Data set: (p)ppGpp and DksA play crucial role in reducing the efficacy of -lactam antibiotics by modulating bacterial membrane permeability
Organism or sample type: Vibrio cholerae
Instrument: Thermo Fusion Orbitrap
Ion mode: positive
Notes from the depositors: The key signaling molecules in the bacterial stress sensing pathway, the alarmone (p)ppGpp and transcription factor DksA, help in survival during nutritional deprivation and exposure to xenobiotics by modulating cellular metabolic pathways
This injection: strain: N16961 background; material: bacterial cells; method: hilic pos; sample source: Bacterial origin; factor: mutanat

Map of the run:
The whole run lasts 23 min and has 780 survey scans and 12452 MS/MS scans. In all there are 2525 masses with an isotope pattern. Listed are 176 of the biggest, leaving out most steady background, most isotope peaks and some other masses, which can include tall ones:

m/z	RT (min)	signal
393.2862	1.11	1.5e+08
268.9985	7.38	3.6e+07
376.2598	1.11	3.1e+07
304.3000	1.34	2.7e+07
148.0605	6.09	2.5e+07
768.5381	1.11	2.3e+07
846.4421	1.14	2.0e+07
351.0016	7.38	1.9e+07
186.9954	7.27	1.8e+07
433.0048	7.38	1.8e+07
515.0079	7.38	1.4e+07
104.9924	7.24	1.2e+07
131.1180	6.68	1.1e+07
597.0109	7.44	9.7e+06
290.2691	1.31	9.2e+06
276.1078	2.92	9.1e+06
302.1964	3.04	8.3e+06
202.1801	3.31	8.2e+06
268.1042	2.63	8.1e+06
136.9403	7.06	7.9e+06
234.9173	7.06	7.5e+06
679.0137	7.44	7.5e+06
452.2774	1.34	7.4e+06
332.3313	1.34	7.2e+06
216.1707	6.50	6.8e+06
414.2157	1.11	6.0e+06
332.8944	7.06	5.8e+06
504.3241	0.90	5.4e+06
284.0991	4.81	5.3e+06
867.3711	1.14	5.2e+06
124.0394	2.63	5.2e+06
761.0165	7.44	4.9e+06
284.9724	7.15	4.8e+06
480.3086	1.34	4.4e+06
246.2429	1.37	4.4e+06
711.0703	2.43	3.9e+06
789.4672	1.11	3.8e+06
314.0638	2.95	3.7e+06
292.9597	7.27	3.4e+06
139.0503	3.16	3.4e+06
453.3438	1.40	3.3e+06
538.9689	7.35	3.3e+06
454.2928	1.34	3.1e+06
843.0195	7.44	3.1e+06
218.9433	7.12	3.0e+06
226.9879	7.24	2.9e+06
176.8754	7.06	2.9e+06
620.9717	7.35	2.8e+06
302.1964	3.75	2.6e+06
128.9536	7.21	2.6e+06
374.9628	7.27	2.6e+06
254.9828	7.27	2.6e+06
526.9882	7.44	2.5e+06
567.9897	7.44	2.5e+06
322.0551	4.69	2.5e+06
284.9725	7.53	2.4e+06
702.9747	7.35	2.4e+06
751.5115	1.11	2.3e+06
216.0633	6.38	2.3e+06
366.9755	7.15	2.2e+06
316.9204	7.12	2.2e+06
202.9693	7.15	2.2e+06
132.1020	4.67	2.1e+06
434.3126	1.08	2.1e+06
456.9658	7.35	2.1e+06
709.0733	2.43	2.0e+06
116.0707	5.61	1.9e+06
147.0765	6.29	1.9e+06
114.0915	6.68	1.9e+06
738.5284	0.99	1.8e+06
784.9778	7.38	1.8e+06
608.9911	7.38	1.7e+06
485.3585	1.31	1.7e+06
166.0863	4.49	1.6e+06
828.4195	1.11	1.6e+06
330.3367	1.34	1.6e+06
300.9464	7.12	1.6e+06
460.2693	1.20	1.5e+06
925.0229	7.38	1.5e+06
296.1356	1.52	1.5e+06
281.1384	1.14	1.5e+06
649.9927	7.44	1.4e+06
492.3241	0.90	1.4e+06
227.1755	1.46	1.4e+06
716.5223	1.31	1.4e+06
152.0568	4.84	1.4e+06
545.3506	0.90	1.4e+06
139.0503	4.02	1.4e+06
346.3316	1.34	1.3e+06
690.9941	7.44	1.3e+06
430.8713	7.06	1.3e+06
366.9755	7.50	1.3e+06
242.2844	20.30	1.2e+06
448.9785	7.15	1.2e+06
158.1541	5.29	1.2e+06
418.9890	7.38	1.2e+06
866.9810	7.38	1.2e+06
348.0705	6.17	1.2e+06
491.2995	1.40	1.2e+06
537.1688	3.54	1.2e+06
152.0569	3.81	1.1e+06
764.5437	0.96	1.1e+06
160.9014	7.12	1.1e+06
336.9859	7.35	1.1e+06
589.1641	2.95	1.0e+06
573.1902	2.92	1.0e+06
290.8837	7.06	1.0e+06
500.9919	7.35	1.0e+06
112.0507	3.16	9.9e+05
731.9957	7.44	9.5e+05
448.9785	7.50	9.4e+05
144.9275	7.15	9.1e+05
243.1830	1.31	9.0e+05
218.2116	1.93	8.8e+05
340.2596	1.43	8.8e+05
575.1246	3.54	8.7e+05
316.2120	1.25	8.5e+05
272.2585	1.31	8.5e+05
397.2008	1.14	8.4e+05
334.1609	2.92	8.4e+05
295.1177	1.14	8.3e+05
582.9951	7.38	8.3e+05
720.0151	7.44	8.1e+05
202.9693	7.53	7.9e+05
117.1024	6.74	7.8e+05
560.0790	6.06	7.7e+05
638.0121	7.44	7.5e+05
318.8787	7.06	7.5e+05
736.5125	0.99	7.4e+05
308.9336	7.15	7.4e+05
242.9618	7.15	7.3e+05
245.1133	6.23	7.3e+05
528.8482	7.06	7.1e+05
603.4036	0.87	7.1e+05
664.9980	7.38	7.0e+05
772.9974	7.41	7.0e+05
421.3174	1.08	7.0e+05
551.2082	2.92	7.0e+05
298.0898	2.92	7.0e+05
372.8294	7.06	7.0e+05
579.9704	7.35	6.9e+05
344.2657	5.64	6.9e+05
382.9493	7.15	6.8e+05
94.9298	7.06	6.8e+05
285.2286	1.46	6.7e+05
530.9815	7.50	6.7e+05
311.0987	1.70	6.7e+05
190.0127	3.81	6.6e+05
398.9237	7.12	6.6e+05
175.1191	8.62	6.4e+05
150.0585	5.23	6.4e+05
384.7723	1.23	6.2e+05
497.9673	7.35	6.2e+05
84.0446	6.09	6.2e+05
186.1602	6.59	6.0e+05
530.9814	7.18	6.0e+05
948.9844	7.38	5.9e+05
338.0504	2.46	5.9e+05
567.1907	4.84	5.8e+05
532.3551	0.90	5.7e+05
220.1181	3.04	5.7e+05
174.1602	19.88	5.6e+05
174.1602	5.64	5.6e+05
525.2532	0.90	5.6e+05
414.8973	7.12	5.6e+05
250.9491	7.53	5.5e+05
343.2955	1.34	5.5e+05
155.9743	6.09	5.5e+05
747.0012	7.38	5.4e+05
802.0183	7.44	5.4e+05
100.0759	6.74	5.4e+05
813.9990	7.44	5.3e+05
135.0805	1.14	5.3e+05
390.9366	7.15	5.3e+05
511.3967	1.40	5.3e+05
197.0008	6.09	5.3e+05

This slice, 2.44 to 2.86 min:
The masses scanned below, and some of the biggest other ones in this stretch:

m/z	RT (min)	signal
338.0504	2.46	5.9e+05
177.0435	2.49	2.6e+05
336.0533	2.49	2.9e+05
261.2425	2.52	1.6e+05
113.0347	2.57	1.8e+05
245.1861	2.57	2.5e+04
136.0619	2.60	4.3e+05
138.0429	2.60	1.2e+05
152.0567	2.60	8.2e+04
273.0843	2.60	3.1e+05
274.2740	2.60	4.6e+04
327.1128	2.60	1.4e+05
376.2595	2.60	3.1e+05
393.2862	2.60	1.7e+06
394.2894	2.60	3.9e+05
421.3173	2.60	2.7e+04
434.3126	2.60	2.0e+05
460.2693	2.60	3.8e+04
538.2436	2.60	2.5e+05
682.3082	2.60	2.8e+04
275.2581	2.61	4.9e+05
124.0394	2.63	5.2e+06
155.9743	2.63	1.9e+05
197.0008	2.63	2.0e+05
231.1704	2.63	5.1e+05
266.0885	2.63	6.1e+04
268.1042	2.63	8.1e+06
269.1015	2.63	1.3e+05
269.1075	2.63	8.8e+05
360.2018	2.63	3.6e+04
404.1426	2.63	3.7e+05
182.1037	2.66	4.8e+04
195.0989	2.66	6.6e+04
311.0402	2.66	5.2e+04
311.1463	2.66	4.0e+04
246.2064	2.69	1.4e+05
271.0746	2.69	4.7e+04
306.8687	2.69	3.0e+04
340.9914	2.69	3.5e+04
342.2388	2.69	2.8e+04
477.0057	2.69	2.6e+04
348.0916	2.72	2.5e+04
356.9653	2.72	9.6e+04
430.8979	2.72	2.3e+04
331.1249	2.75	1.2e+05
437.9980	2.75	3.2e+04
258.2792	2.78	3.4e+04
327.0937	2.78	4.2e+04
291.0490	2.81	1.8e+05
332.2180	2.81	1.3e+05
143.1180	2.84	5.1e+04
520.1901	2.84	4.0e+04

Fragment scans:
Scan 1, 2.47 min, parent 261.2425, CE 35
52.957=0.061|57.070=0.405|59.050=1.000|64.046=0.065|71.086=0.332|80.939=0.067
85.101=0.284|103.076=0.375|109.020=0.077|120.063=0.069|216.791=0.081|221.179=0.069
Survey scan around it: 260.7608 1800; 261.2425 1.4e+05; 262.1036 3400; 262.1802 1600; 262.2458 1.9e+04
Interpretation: Fragments: 103.076 C5H11O2+, 71.086 C5H11+, 59.050 C3H7O+, 57.070 C4H9+. Ion C15H33O3+, likely [M+H]+ of C15H32O3; structure open. Confidence 0.95. Likely class: Organooxygen compounds.
Structure candidates for C15H32O3 [M+H]+, most likely first: 45% 1-[2-(2-methoxyethoxy)ethoxy]decane, CCCCCCCCCCOCCOCCOC; 55% something else

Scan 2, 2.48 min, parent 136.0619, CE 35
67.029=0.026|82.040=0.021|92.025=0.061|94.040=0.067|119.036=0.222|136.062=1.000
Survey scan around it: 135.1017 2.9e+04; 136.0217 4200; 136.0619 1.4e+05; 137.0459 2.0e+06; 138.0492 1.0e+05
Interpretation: Assigned ions: 119.036 C5H3N4+, 94.040 C4H4N3+, 92.025 C4H2N3+. C5H5N5, seen as [M+H]+. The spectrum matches Adenine, n1cnc(N)c2[nH]cnc12 (MSI level 2).

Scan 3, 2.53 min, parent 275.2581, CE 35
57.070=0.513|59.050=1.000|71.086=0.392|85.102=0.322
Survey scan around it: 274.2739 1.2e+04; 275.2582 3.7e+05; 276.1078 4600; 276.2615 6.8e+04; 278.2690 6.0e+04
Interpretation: Ion C16H35O3+, likely [M+H]+ of C16H34O3; structure open. Confidence 0.98.
Structure candidates for C16H34O3 [M+H]+, most likely first: 11% 1-(1-decoxypropan-2-yloxy)propan-2-ol, CCCCCCCCCCOCC(C)OCC(C)O; 8% CC(C)CCCC(C)CCOCC(C)OCC(C)O (in silico); 81% something else

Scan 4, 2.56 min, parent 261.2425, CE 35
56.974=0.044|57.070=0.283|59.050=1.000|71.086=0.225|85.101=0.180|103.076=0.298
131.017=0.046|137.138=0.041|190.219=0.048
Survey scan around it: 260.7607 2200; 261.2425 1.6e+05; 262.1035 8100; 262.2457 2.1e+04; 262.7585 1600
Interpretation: Fragments: 103.076 C5H11O2+, 59.050 C3H7O+, 57.070 C4H9+. Ion C15H33O3+, likely [M+H]+ of C15H32O3; structure open. Confidence 0.96.
Structure candidates for C15H32O3 [M+H]+, most likely first: 45% 1-[2-(2-methoxyethoxy)ethoxy]decane, CCCCCCCCCCOCCOCCOC; 55% something else

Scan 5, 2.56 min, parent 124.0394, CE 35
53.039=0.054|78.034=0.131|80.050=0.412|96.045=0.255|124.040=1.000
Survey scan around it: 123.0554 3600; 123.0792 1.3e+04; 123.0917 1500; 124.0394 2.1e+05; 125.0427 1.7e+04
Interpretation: Neutral losses: CO (carbon monoxide) to 96.045, CO2 (carbon dioxide) to 80.050, CH2O2 (formic acid (or H2O + CO)) to 78.034. [M+H]+, C6H5NO2, O=C(O)c1cccnc1, nicotinic acid [level 2] The isomer Isonicotinic acid (O=C(O)c1ccncc1) fits about as well.

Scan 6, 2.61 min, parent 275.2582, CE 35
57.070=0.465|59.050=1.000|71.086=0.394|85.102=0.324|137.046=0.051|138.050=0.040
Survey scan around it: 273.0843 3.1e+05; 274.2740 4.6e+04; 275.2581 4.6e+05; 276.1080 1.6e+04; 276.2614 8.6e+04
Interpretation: Ion C16H35O3+, likely [M+H]+ of C16H34O3; structure open. Confidence 0.98.
Structure candidates for C16H34O3 [M+H]+, most likely first: 11% 1-(1-decoxypropan-2-yloxy)propan-2-ol, CCCCCCCCCCOCC(C)OCC(C)O; 8% CC(C)CCCC(C)CCOCC(C)OCC(C)O (in silico); 81% something else

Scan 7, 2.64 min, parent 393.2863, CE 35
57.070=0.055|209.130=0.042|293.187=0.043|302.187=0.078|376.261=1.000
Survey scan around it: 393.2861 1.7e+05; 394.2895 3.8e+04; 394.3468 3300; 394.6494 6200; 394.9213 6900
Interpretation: Precursor loses NH3 to 376.261. Tentatively CC(C)(C)C(=O)Nc1cc(NC(=O)C(C)(C)C)cc(NC(=O)C(C)(C)C)c1 (C21H33N3O3, [M+NH4]+). Confidence 0.66.
Structure candidates for C21H33N3O3 [M+NH4]+, most likely first: 66% CC(C)(C)C(=O)Nc1cc(NC(=O)C(C)(C)C)cc(NC(=O)C(C)(C)C)c1; 5% N-[3,5-bis(2-methylbutanoylamino)phenyl]-2-methylbutanamide, CCC(C)C(=O)Nc1cc(NC(=O)C(C)CC)cc(NC(=O)C(C)CC)c1; 29% something else

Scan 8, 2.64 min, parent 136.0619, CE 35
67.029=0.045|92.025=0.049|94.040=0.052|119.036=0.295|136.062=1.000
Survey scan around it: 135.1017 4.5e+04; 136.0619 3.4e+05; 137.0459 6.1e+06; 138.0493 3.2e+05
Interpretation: Fragments: 119.036 C5H3N4+, 94.040 C4H4N3+, 92.025 C4H2N3+, 67.029 C3H3N2+. Composition C5H6N5+; not identified further. Confidence 1.00.

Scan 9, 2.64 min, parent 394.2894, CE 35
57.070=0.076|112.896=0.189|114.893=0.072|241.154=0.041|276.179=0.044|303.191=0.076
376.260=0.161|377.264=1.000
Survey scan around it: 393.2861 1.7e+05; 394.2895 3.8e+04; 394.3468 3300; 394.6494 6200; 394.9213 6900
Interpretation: Precursor loses NH3 to 377.264. Best ion formula, uncertain: C21H37N4O3+. What was isolated is the M+1 isotope of that ion.

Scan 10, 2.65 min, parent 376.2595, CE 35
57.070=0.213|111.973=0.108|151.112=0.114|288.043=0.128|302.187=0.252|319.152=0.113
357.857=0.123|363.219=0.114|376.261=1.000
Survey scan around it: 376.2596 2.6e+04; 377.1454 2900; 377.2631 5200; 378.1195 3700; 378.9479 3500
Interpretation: Composition C21H34N3O3+; not identified further. This scan alone may not settle the call.

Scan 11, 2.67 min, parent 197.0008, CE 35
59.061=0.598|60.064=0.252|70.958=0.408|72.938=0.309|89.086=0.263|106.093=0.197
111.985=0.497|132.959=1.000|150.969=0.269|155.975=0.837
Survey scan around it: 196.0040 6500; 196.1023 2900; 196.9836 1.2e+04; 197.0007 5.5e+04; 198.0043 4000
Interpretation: Reads as inorganic or metal-containing ion. Confidence 0.80.

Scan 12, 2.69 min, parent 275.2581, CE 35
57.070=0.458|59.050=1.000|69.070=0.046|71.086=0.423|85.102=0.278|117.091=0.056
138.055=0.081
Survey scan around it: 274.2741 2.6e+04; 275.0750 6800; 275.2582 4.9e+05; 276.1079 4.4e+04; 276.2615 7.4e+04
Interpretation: Assigned product ions: 59.050 C3H7O+, 57.070 C4H9+. Ion C16H35O3+, likely [M+H]+ of C16H34O3; structure open. Confidence 0.99.
Structure candidates for C16H34O3 [M+H]+, most likely first: 11% 1-(1-decoxypropan-2-yloxy)propan-2-ol, CCCCCCCCCCOCC(C)OCC(C)O; 8% CC(C)CCCC(C)CCOCC(C)OCC(C)O (in silico); 81% something else

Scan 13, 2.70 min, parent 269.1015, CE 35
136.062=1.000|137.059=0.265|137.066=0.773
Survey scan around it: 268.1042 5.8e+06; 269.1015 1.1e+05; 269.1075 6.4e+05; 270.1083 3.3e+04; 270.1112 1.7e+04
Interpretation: No confident match or formula. The spectrum may be mixed.

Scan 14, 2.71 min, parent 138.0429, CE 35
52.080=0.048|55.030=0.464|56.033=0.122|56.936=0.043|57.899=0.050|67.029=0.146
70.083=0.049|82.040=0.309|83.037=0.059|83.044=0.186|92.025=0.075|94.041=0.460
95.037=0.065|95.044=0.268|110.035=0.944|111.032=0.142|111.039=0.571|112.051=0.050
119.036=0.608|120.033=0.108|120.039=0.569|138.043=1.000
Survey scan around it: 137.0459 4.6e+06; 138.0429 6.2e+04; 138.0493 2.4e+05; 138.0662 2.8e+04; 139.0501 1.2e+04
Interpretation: Unknown. The spectrum may be mixed.

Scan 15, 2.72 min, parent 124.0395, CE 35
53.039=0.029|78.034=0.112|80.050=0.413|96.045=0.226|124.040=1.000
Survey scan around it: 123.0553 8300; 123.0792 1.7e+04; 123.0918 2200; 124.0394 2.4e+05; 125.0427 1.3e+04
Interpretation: Composition C6H6NO2+; not identified further. Confidence 1.00.

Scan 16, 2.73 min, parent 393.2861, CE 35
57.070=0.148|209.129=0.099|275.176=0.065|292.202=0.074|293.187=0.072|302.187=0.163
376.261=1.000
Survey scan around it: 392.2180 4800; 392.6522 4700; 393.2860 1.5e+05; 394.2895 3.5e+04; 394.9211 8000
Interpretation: Precursor loses NH3 to 376.261. Assigned ions: 376.261 C21H34N3O3+, 57.070 C4H9+. Tentatively CC(C)(C)C(=O)Nc1cc(NC(=O)C(C)(C)C)cc(NC(=O)C(C)(C)C)c1 (C21H33N3O3, [M+NH4]+). Confidence 0.65. Likely class: Benzene and substituted derivatives.
Structure candidates for C21H33N3O3 [M+NH4]+, most likely first: 65% CC(C)(C)C(=O)Nc1cc(NC(=O)C(C)(C)C)cc(NC(=O)C(C)(C)C)c1; 5% N-[3,5-bis(2-methylbutanoylamino)phenyl]-2-methylbutanamide, CCC(C)C(=O)Nc1cc(NC(=O)C(C)CC)cc(NC(=O)C(C)CC)c1; 30% something else

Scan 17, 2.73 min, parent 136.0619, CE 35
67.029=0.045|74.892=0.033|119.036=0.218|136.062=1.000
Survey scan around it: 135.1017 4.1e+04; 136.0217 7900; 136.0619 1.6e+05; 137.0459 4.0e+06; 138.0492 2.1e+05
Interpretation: Composition C5H6N5+; not identified further. Confidence 1.00.

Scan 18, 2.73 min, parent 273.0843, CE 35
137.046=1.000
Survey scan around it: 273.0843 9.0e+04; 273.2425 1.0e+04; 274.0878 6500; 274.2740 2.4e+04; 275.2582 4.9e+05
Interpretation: Best ion formula, uncertain: C10H9N8O2+. Confidence 0.87.

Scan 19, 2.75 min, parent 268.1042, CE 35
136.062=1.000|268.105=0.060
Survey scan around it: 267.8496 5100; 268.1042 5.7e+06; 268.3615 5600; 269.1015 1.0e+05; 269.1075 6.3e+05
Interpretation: Precursor loses C5H8O4 to 136.062. [M+H]+ of C10H13N5O4, probably Adenosine, Nc1ncnc2c1ncn2C1OC(CO)C(O)C1O. This scan alone may not settle the call. Confidence 0.73.
Structure candidates for C10H13N5O4 [M+H]+, most likely first: 73% Adenosine, Nc1ncnc2c1ncn2C1OC(CO)C(O)C1O; 27% something else

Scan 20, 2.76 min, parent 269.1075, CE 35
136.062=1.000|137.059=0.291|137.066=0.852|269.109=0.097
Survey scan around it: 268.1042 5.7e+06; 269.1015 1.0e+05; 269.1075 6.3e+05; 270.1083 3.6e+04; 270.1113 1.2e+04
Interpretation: Precursor loses C5H8O4 to 137.066. [M+H]+ of C10H13N5O4, probably Adenosine, Nc1ncnc2c1ncn2C1OC(CO)C(O)C1O. What was isolated is the M+1 isotope of that ion. Confidence 0.73.

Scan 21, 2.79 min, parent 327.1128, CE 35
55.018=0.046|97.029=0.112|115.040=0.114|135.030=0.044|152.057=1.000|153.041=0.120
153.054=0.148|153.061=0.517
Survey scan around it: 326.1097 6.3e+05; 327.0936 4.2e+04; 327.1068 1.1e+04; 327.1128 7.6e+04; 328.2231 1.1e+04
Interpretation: Best ion formula, uncertain: C12H16N5O6+. What was isolated is the M+1 isotope of that ion. Confidence 0.70.

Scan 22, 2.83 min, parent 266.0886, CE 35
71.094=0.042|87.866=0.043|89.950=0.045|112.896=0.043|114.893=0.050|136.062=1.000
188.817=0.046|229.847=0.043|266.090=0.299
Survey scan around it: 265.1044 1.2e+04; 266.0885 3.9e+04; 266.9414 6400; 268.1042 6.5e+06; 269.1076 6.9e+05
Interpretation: Ion C10H12N5O4+, likely [M+H]+ of C10H11N5O4; structure open. This scan alone may not settle the call. Confidence 0.71.

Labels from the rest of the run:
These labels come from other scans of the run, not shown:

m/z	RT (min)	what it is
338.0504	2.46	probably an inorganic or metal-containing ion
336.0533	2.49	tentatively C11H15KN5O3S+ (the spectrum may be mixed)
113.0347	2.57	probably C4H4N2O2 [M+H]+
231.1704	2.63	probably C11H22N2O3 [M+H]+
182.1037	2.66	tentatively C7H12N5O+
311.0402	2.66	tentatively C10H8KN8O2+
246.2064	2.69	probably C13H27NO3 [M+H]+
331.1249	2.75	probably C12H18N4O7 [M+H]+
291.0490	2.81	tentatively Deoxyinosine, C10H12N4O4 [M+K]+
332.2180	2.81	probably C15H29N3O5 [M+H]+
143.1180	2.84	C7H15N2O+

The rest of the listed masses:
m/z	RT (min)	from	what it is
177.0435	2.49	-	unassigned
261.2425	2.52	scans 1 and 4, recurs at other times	probably C15H32O3 [M+H]+ (perhaps background, or a peak's tail)
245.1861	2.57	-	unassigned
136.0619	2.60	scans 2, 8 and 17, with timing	putatively Adenine, C5H5N5 [M+H]+, though it may just be an in-source fragment of the molecule that gives 268.1042 (likely Adenosine)
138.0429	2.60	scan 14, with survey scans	probably an isotope peak of 137.0459
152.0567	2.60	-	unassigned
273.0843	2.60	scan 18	tentatively C10H9N8O2+
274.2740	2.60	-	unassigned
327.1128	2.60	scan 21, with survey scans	probably an isotope peak of 326.1097
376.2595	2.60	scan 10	probably C21H34N3O3+
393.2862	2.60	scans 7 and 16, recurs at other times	tentatively CC(C)(C)C(=O)Nc1cc(NC(=O)C(C)(C)C)cc(NC(=O)C(C)(C)C)c1, C21H33N3O3 [M+NH4]+, usually a lab contaminant (perhaps background, or a peak's tail)
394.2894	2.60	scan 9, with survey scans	probably an isotope peak of 393.2862
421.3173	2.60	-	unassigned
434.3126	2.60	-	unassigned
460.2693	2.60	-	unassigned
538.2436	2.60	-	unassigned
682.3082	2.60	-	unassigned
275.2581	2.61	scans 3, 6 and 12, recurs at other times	probably C16H34O3 [M+H]+ (perhaps background, or a peak's tail)
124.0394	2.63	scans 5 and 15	putatively nicotinic acid or an isomer, C6H5NO2 [M+H]+
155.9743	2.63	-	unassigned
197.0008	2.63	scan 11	probably an inorganic or metal-containing ion
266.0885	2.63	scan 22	probably C10H11N5O4 [M+H]+
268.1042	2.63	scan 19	likely Adenosine, C10H13N5O4 [M+H]+
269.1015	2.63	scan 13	unassigned
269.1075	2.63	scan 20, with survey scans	probably an isotope peak of 268.1042
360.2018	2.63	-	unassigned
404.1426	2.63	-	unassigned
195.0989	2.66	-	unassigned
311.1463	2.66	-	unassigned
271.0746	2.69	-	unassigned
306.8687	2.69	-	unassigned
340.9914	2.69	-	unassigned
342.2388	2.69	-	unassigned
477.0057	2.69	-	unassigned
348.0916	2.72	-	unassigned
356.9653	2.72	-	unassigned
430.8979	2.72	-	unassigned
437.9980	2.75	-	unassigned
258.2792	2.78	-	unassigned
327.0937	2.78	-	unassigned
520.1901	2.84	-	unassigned